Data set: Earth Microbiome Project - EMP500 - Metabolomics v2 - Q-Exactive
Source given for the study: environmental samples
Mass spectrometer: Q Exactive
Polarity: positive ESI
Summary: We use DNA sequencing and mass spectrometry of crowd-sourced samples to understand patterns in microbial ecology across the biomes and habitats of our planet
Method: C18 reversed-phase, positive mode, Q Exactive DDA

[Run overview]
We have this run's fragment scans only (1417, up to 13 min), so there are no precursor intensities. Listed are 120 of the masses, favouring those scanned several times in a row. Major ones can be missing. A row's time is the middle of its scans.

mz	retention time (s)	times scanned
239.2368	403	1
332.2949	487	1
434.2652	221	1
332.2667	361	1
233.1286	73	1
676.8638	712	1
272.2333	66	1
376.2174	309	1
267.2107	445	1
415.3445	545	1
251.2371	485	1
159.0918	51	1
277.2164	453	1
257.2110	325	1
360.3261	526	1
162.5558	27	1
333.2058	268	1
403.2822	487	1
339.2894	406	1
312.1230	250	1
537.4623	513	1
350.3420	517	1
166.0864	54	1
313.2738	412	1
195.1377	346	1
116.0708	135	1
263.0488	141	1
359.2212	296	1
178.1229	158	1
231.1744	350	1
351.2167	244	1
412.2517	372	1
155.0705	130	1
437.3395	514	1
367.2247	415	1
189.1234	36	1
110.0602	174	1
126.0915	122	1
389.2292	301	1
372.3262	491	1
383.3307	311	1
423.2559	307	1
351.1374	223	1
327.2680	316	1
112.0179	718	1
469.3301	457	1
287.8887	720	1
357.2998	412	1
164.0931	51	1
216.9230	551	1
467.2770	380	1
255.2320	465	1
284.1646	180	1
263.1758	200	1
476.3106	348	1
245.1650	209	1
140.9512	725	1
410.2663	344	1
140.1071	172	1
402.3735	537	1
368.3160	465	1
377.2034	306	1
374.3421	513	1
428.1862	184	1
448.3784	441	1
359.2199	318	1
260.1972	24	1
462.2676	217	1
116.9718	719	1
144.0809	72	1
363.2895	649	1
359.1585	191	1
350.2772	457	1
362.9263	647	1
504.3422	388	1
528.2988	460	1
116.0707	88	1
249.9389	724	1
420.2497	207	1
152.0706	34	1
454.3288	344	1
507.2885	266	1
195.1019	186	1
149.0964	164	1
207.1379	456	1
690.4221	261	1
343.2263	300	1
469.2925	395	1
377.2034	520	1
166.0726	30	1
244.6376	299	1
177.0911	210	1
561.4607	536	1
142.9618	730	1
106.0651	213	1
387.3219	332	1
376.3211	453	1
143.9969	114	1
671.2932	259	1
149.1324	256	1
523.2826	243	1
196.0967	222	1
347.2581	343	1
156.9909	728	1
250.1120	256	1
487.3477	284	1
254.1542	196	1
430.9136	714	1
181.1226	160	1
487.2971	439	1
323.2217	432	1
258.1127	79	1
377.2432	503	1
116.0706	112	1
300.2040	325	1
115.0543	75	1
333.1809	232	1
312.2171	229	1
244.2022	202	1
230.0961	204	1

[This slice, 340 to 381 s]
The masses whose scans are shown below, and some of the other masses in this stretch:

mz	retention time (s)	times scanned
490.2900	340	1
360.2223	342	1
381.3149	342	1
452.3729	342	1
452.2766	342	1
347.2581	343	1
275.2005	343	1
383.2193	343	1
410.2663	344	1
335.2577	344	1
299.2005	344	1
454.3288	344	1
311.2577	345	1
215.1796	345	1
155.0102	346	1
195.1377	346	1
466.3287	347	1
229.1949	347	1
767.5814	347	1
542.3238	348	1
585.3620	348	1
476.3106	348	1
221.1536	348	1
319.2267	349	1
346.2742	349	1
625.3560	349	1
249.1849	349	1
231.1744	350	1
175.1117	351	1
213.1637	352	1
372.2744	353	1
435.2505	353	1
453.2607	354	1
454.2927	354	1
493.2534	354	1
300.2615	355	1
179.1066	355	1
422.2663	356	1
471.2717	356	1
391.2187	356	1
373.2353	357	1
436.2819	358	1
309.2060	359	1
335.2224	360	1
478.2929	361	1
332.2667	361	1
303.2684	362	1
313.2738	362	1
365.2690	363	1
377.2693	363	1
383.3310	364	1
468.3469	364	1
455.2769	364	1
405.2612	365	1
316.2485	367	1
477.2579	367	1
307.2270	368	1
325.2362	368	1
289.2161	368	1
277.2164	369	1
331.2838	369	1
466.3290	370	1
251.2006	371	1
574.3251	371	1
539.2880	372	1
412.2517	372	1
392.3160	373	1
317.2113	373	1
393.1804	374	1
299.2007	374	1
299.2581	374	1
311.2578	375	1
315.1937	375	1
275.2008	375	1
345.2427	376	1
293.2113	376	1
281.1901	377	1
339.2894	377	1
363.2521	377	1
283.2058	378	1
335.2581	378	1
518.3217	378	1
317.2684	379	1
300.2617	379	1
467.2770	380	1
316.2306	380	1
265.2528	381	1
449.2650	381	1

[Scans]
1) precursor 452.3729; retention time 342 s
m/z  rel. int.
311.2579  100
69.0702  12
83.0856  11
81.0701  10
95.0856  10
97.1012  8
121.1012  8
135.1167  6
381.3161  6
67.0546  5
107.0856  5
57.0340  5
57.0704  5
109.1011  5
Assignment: Ion C27H50NO4+, likely [M+NH4]+ of C27H46O4; structure open. Estimated probability 0.90. Likely class: Steroids and steroid derivatives. This scan alone may not settle the call.

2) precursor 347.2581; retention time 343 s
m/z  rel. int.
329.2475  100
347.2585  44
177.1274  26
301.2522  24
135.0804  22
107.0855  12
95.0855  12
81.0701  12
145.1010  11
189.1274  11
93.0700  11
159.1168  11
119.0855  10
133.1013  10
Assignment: Level 3: related to the [M+H-H2O]+ ion of Prostaglandin A1, CCCCCC(O)C=CC1C=CC(=O)C1CCCCCCC(=O)O, with +C2H4 (+28.0313 Da). That gives C22H35O3+. The link is tentative.

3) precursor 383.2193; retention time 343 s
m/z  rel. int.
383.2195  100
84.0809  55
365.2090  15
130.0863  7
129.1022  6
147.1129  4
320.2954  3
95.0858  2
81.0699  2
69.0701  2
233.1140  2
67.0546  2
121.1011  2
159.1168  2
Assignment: Formula only (level 4): C20H26N6O2, [M+H]+.

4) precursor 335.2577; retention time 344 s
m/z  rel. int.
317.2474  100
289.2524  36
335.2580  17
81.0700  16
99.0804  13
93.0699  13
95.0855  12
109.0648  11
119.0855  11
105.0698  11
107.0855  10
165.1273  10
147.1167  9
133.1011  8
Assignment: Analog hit: FA 18:2;O3 | [M+H-2H2O]+ | delta +42.0470 | +C3H6. Ion formula C21H35O3+. Reads as C3H6 more (longer chain). The formula is firmer than the structure.

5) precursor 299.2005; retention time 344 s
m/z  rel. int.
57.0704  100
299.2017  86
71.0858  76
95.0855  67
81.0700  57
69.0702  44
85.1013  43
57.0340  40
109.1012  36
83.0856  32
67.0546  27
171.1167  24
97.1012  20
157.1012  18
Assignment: Fragment formulas: 95.0855 C7H11+, 81.0700 C6H9+, 71.0858 C5H11+, 57.0704 C4H9+. The ion is C20H27O2+. Estimated probability 1.00.

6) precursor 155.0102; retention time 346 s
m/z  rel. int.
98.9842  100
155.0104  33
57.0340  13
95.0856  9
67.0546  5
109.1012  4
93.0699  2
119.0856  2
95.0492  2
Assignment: The ion is C3H8O5P+. Estimated probability 0.99.

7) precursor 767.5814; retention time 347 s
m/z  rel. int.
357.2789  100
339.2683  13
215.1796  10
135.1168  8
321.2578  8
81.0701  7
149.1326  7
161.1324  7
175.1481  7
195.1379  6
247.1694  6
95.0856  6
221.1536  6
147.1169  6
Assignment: [M+H]+ of C48H78O7; a weak lead is CC(CCC(=O)OC1CCC2(C)C(CCC3C2CC(O)C2(C)C(C(C)CCC(=O)O)CCC32)C1)C1CCC2C3CCC4CC(O)CCC4(C)C3CC(O)C12C or something close to it. Estimated probability 0.51. Likely class: Steroids and steroid derivatives.

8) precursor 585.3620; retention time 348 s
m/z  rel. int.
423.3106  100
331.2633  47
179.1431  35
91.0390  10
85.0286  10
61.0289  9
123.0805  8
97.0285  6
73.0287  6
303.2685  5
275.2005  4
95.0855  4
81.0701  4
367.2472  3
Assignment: Assigned product ions: 423.3106 C25H43O5+, 331.2633 C22H35O2+, 179.1431 C12H19O+. The ion is C31H53O10+. Estimated probability 0.93.

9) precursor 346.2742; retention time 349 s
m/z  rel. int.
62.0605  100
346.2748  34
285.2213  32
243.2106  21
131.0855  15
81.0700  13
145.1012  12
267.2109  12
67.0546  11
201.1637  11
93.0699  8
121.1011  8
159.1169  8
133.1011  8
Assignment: N-acylethanolamine; NAE 20:5; C22H35NO2; [M+H]+.

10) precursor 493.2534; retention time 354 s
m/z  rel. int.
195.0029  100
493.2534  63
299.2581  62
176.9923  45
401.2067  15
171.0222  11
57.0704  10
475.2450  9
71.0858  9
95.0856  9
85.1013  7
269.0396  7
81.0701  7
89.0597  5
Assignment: Lipid LPG 15:0 (C21H43O9P, [M+Na]+); chains and positions are not fixed. Estimated probability 0.92.

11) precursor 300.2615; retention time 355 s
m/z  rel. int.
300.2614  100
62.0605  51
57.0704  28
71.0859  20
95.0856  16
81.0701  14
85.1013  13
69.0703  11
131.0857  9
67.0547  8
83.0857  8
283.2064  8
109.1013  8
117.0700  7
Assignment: The ion is C18H35O3+. The selected precursor is its M+1 isotope peak. Estimated probability 0.95.

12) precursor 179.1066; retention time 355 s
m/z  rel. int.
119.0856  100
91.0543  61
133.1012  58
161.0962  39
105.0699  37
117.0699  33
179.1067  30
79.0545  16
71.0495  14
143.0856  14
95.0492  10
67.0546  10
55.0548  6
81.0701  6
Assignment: Ion C11H15O2+, likely [M+H]+ of C11H14O2; structure open. Estimated probability 0.76.

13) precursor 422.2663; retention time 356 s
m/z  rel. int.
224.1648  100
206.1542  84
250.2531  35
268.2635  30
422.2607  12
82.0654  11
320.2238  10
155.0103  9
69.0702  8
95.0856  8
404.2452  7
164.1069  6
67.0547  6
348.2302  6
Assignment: Best ion formula, uncertain: C20H41NO6P+. Estimated probability 0.66.

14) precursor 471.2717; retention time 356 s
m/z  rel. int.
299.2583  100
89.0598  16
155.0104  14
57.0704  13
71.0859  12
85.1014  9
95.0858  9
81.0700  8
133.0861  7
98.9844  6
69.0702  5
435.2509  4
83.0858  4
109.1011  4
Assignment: Appears at about the same time as scan 10, and the two masses fit one molecule, C21H43O9P, as [M+Na]+ there and [M+H]+ here. Lipid LPG 15:0 (C21H43O9P, [M+H]+); chains and positions are not fixed. Estimated probability 0.92.

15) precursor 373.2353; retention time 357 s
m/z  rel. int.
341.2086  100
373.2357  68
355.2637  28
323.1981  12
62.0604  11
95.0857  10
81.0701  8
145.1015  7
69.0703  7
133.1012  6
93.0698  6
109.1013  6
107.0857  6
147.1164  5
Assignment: Assigned ions: 341.2086 C20H30NaO3+, 145.1015 C11H13+, 133.1012 C10H13+, 95.0857 C7H11+, 81.0701 C6H9+, 69.0703 C5H9+. Ion C21H34NaO4+, likely [M+Na]+ of C21H34O4; structure open. Estimated probability 0.97.

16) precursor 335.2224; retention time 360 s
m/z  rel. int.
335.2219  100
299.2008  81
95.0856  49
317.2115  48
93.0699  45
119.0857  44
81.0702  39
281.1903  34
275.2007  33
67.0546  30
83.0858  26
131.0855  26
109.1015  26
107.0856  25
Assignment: Assigned ions: 299.2008 C20H27O2+, 95.0856 C7H11+. The ion is C20H31O4+. Estimated probability 1.00.

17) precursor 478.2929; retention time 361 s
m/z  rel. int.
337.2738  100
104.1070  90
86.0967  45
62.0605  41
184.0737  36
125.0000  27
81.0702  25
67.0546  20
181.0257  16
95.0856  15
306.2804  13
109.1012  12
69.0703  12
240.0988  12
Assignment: The ion is C23H45NO7P+. Estimated probability 1.00. Likely class: Glycerophospholipids.

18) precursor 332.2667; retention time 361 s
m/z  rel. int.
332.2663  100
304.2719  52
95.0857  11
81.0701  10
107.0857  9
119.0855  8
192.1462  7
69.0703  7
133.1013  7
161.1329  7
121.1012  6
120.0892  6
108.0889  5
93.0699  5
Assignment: Losses from the precursor: CO to 304.2719. Best ion formula, uncertain: C22H35O2+. The selected precursor is its M+1 isotope peak. Estimated probability 0.87.

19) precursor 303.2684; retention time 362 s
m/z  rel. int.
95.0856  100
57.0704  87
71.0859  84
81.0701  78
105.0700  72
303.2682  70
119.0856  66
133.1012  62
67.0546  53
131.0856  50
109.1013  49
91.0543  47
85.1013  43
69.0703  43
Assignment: The ion is C21H35O+. Estimated probability 1.00.

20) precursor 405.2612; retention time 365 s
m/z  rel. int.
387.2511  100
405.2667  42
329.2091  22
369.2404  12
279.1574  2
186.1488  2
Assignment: Ion C22H38NaO5+, likely [M+Na]+ of C22H38O5; structure open. Estimated probability 0.96. Likely class: Fatty Acyls.
Ranked candidates for C22H38O5 [M+Na]+:
CCCCCCC=CC1C(CC=CCCC(O)(O)C(=O)O)CCC1COC, p=0.07
15(R)-15-methyl Prostaglandin F2-alpha methyl ester, CCCCCC(C)(O)C=CC1C(O)CC(O)C1CC=CCCCC(=O)OC, p=0.04
CCCC(C)(C)CCC=CC1CCC(=O)C1CCCCCC(O)(O)C(=O)O, p=0.04
16,16-dimethyl Prostaglandin E1, CCCCC(C)(C)C(O)C=CC1C(O)CC(=O)C1CCCCCCC(=O)O, p=0.03
none of these, p=0.82

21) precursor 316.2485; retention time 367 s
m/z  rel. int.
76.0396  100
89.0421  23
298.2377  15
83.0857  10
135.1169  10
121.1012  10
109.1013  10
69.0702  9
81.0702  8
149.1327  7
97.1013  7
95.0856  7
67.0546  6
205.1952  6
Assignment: Assigned product ions: 298.2377 C17H32NO3+, 76.0396 C2H6NO2+. Level 3: related to the [M+H]+ ion of 3-hydroxyhexadecanoyl glycine, CCCCCCCCCCCCCC(O)CC(=O)NCC(=O)O, with -CH2 (-14.0157 Da). That gives C17H33NO4 ([M+H]+). Probably one CH2 fewer (demethylated form or lower homolog); the site is not known. The link is tentative.

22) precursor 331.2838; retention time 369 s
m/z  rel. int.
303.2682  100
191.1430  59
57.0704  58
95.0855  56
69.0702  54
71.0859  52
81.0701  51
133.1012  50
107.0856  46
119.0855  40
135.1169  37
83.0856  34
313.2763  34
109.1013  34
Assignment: The ion is C19H39O4+. Estimated probability 1.00.

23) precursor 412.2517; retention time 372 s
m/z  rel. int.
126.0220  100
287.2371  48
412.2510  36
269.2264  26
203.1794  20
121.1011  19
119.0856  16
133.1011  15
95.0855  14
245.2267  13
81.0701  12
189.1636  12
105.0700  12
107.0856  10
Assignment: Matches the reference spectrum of FA 20:4 amide of taurine: C22H37NO4S, ion [M+H]+. (N-acyl amide)

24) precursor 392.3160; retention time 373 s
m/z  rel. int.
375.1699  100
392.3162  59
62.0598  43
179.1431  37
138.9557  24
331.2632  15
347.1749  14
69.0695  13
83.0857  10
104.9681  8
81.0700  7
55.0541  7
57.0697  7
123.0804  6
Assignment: Fragment formulas: 179.1431 C12H19O+, 62.0598 C2H8NO+. Best ion formula, uncertain: C24H42NO3+.

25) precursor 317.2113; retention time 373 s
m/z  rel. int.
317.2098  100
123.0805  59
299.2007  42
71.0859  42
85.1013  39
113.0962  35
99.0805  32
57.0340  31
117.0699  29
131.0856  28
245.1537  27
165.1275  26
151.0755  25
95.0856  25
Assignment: The ion is C20H29O3+. Estimated probability 1.00.

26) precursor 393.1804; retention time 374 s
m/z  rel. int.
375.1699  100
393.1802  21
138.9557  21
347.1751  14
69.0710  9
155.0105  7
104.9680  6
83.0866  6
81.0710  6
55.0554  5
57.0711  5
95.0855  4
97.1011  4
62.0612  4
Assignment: Losses from the precursor: H2O to 375.1699, CH2O2 to 347.1751.

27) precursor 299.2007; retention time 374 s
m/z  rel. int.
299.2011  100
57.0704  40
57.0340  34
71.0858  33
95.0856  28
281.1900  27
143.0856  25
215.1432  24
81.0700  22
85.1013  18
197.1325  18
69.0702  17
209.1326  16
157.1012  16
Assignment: The ion is C20H27O2+. Estimated probability 1.00.

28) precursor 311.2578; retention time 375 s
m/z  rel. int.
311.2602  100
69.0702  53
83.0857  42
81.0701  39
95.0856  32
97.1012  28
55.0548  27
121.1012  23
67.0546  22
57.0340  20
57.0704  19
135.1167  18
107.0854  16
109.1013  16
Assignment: Fragments: 83.0857 C6H11+, 69.0702 C5H9+. [M+H-H2O]+ of MG 16:1, C19H36O4; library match, given at the level the spectrum supports. Double-bond position and branching are not determined. Class: monoacylglycerol.

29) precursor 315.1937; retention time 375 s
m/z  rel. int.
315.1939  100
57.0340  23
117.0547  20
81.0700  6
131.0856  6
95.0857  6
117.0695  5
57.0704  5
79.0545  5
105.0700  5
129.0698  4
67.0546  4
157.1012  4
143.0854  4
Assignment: The ion is C18H28NaO3+. This ion alone may not settle the call. Estimated probability 0.97.

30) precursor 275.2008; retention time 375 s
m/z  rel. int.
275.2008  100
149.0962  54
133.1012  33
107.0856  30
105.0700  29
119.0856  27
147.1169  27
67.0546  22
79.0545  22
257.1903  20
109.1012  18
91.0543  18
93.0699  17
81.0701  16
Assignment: The ion is C18H27O2+. Estimated probability 1.00.

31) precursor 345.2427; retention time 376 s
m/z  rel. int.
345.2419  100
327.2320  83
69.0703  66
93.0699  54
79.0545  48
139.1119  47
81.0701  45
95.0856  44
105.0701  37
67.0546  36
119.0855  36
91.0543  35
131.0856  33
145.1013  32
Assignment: Assigned product ions: 327.2320 C22H31O2+, 69.0703 C5H9+. The ion is C22H33O3+. Estimated probability 1.00.

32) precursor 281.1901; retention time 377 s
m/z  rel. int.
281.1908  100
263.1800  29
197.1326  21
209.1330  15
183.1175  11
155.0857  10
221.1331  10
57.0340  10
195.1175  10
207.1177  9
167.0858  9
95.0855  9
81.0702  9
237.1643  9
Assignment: The ion is C20H25O+. Estimated probability 0.99.

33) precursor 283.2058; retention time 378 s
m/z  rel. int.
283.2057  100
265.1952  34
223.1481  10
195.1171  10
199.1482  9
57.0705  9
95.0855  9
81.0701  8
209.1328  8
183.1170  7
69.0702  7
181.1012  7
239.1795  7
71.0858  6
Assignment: The ion is C20H27O+. Estimated probability 1.00.

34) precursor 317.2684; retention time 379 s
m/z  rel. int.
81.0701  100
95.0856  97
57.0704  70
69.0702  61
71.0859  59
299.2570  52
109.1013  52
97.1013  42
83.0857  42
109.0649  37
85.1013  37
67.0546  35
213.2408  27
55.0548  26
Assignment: Assigned product ions: 95.0856 C7H11+, 81.0701 C6H9+, 57.0704 C4H9+. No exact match. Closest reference: MG 18:0 ([M+H]+ 359.3156), shifted by -42.0470 (-C3H6). That gives C18H36O4 ([M+H]+). The link is tentative.

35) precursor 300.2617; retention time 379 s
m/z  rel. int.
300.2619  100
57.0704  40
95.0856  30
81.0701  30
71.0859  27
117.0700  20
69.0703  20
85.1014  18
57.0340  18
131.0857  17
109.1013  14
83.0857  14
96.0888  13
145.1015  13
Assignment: Ion C18H35O3+, likely [M+H]+ of C18H34O3; structure open. Estimated probability 0.77. Likely class: Fatty Acyls. The selected precursor is its M+1 isotope peak.

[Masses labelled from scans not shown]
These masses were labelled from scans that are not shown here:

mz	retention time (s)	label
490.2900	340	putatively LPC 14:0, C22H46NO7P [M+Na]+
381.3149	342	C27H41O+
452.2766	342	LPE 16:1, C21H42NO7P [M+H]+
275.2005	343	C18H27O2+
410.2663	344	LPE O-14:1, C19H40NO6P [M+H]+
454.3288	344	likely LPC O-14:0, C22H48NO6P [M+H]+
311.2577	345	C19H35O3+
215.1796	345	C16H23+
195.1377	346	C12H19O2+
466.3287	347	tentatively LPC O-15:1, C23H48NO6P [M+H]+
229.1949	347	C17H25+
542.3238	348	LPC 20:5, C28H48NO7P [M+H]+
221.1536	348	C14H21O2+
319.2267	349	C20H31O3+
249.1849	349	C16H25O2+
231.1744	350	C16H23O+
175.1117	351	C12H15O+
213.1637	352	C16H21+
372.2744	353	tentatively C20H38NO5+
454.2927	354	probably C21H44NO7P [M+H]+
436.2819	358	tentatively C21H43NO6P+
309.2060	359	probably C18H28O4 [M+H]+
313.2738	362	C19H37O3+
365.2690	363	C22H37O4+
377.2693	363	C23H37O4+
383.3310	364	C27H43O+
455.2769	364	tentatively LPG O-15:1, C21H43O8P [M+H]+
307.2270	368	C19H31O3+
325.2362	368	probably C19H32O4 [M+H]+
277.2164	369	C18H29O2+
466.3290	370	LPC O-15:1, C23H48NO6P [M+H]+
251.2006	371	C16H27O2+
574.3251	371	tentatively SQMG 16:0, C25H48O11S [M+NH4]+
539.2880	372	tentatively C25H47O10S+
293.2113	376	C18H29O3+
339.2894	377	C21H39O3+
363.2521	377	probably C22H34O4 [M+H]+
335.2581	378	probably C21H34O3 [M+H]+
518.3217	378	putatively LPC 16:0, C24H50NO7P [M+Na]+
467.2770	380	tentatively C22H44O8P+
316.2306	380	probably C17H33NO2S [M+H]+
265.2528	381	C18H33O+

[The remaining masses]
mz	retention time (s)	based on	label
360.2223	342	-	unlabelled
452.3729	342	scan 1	probably C27H46O4 [M+NH4]+
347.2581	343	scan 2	C22H35O3+
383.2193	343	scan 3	probably C20H26N6O2 [M+H]+
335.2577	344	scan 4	C21H35O3+
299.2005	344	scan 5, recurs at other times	C20H27O2+ (perhaps background, or a peak's tail)
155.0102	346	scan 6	C3H8O5P+
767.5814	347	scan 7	tentatively CC(CCC(=O)OC1CCC2(C)C(CCC3C2CC(O)C2(C)C(C(C)CCC(=O)O)CCC32)C1)C1CCC2C3CCC4CC(O)CCC4(C)C3CC(O)C12C or an isomer, C48H78O7 [M+H]+
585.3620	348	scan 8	C31H53O10+
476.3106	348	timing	probably [M+Na]+ of the molecule that gives 454.3288 (likely LPC O-14:0)
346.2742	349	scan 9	NAE 20:5, C22H35NO2 [M+H]+
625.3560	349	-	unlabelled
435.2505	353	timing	probably [M+H-2H2O]+ of the molecule that gives 471.2717 (LPG 15:0)
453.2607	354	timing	probably [M+H-H2O]+ of the molecule that gives 471.2717 (LPG 15:0)
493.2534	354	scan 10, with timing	probably [M+Na]+ of the molecule that gives 471.2717 (LPG 15:0)
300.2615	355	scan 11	perhaps an isotope peak of C18H35O3+
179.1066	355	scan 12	probably C11H14O2 [M+H]+
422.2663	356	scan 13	tentatively C20H41NO6P+
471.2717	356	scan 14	LPG 15:0, C21H43O9P [M+H]+
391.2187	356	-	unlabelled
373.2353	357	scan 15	probably C21H34O4 [M+Na]+
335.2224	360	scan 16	C20H31O4+
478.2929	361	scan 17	C23H45NO7P+
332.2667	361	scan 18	perhaps an isotope peak of C22H35O2+
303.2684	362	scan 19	C21H35O+
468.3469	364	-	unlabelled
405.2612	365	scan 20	probably C22H38O5 [M+Na]+
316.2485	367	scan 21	probably C17H33NO4 [M+H]+
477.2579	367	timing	probably [M+Na]+ of the molecule that gives 455.2769 (tentatively LPG O-15:1)
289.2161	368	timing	probably [M+H-2H2O]+ of the molecule that gives 325.2362 (C19H32O4)
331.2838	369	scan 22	C19H39O4+
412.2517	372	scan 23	putatively FA 20:4 amide of taurine, C22H37NO4S [M+H]+
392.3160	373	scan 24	tentatively C24H42NO3+
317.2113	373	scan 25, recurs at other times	C20H29O3+ (perhaps background, or a peak's tail)
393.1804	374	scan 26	unlabelled
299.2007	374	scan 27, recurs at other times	C20H27O2+ (perhaps background, or a peak's tail)
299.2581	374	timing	probably [M+H-H2O]+ of the molecule that gives 317.2684 (C18H36O4)
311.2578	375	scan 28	putatively MG 16:1, C19H36O4 [M+H-H2O]+
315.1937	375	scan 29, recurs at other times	probably C18H28NaO3+ (perhaps background, or a peak's tail)
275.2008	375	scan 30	C18H27O2+
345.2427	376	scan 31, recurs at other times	C22H33O3+ (perhaps background, or a peak's tail)
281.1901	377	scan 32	C20H25O+
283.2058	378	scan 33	C20H27O+
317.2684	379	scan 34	probably C18H36O4 [M+H]+
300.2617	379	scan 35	perhaps an isotope peak of C18H35O3+
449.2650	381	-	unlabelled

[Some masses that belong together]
- At 344 s, 2 masses probably come from one molecule, likely LPC O-14:0 (C22H48NO6P): 454.3288 [M+H]+ and 476.3106 [M+Na]+.
- At 356 s, 4 masses probably come from one molecule, LPG 15:0 (C21H43O9P): 471.2717 [M+H]+, 493.2534 [M+Na]+, 453.2607 [M+H-H2O]+ and 435.2505 [M+H-2H2O]+.
- At 364 s, 2 masses probably come from one molecule, tentatively LPG O-15:1 (C21H43O8P): 455.2769 [M+H]+ and 477.2579 [M+Na]+.
- At 368 s, 2 masses probably come from one molecule, C19H32O4: 325.2362 [M+H]+ and 289.2161 [M+H-2H2O]+.
- At 379 s, 2 masses probably come from one molecule, C18H36O4: 317.2684 [M+H]+ and 299.2581 [M+H-H2O]+.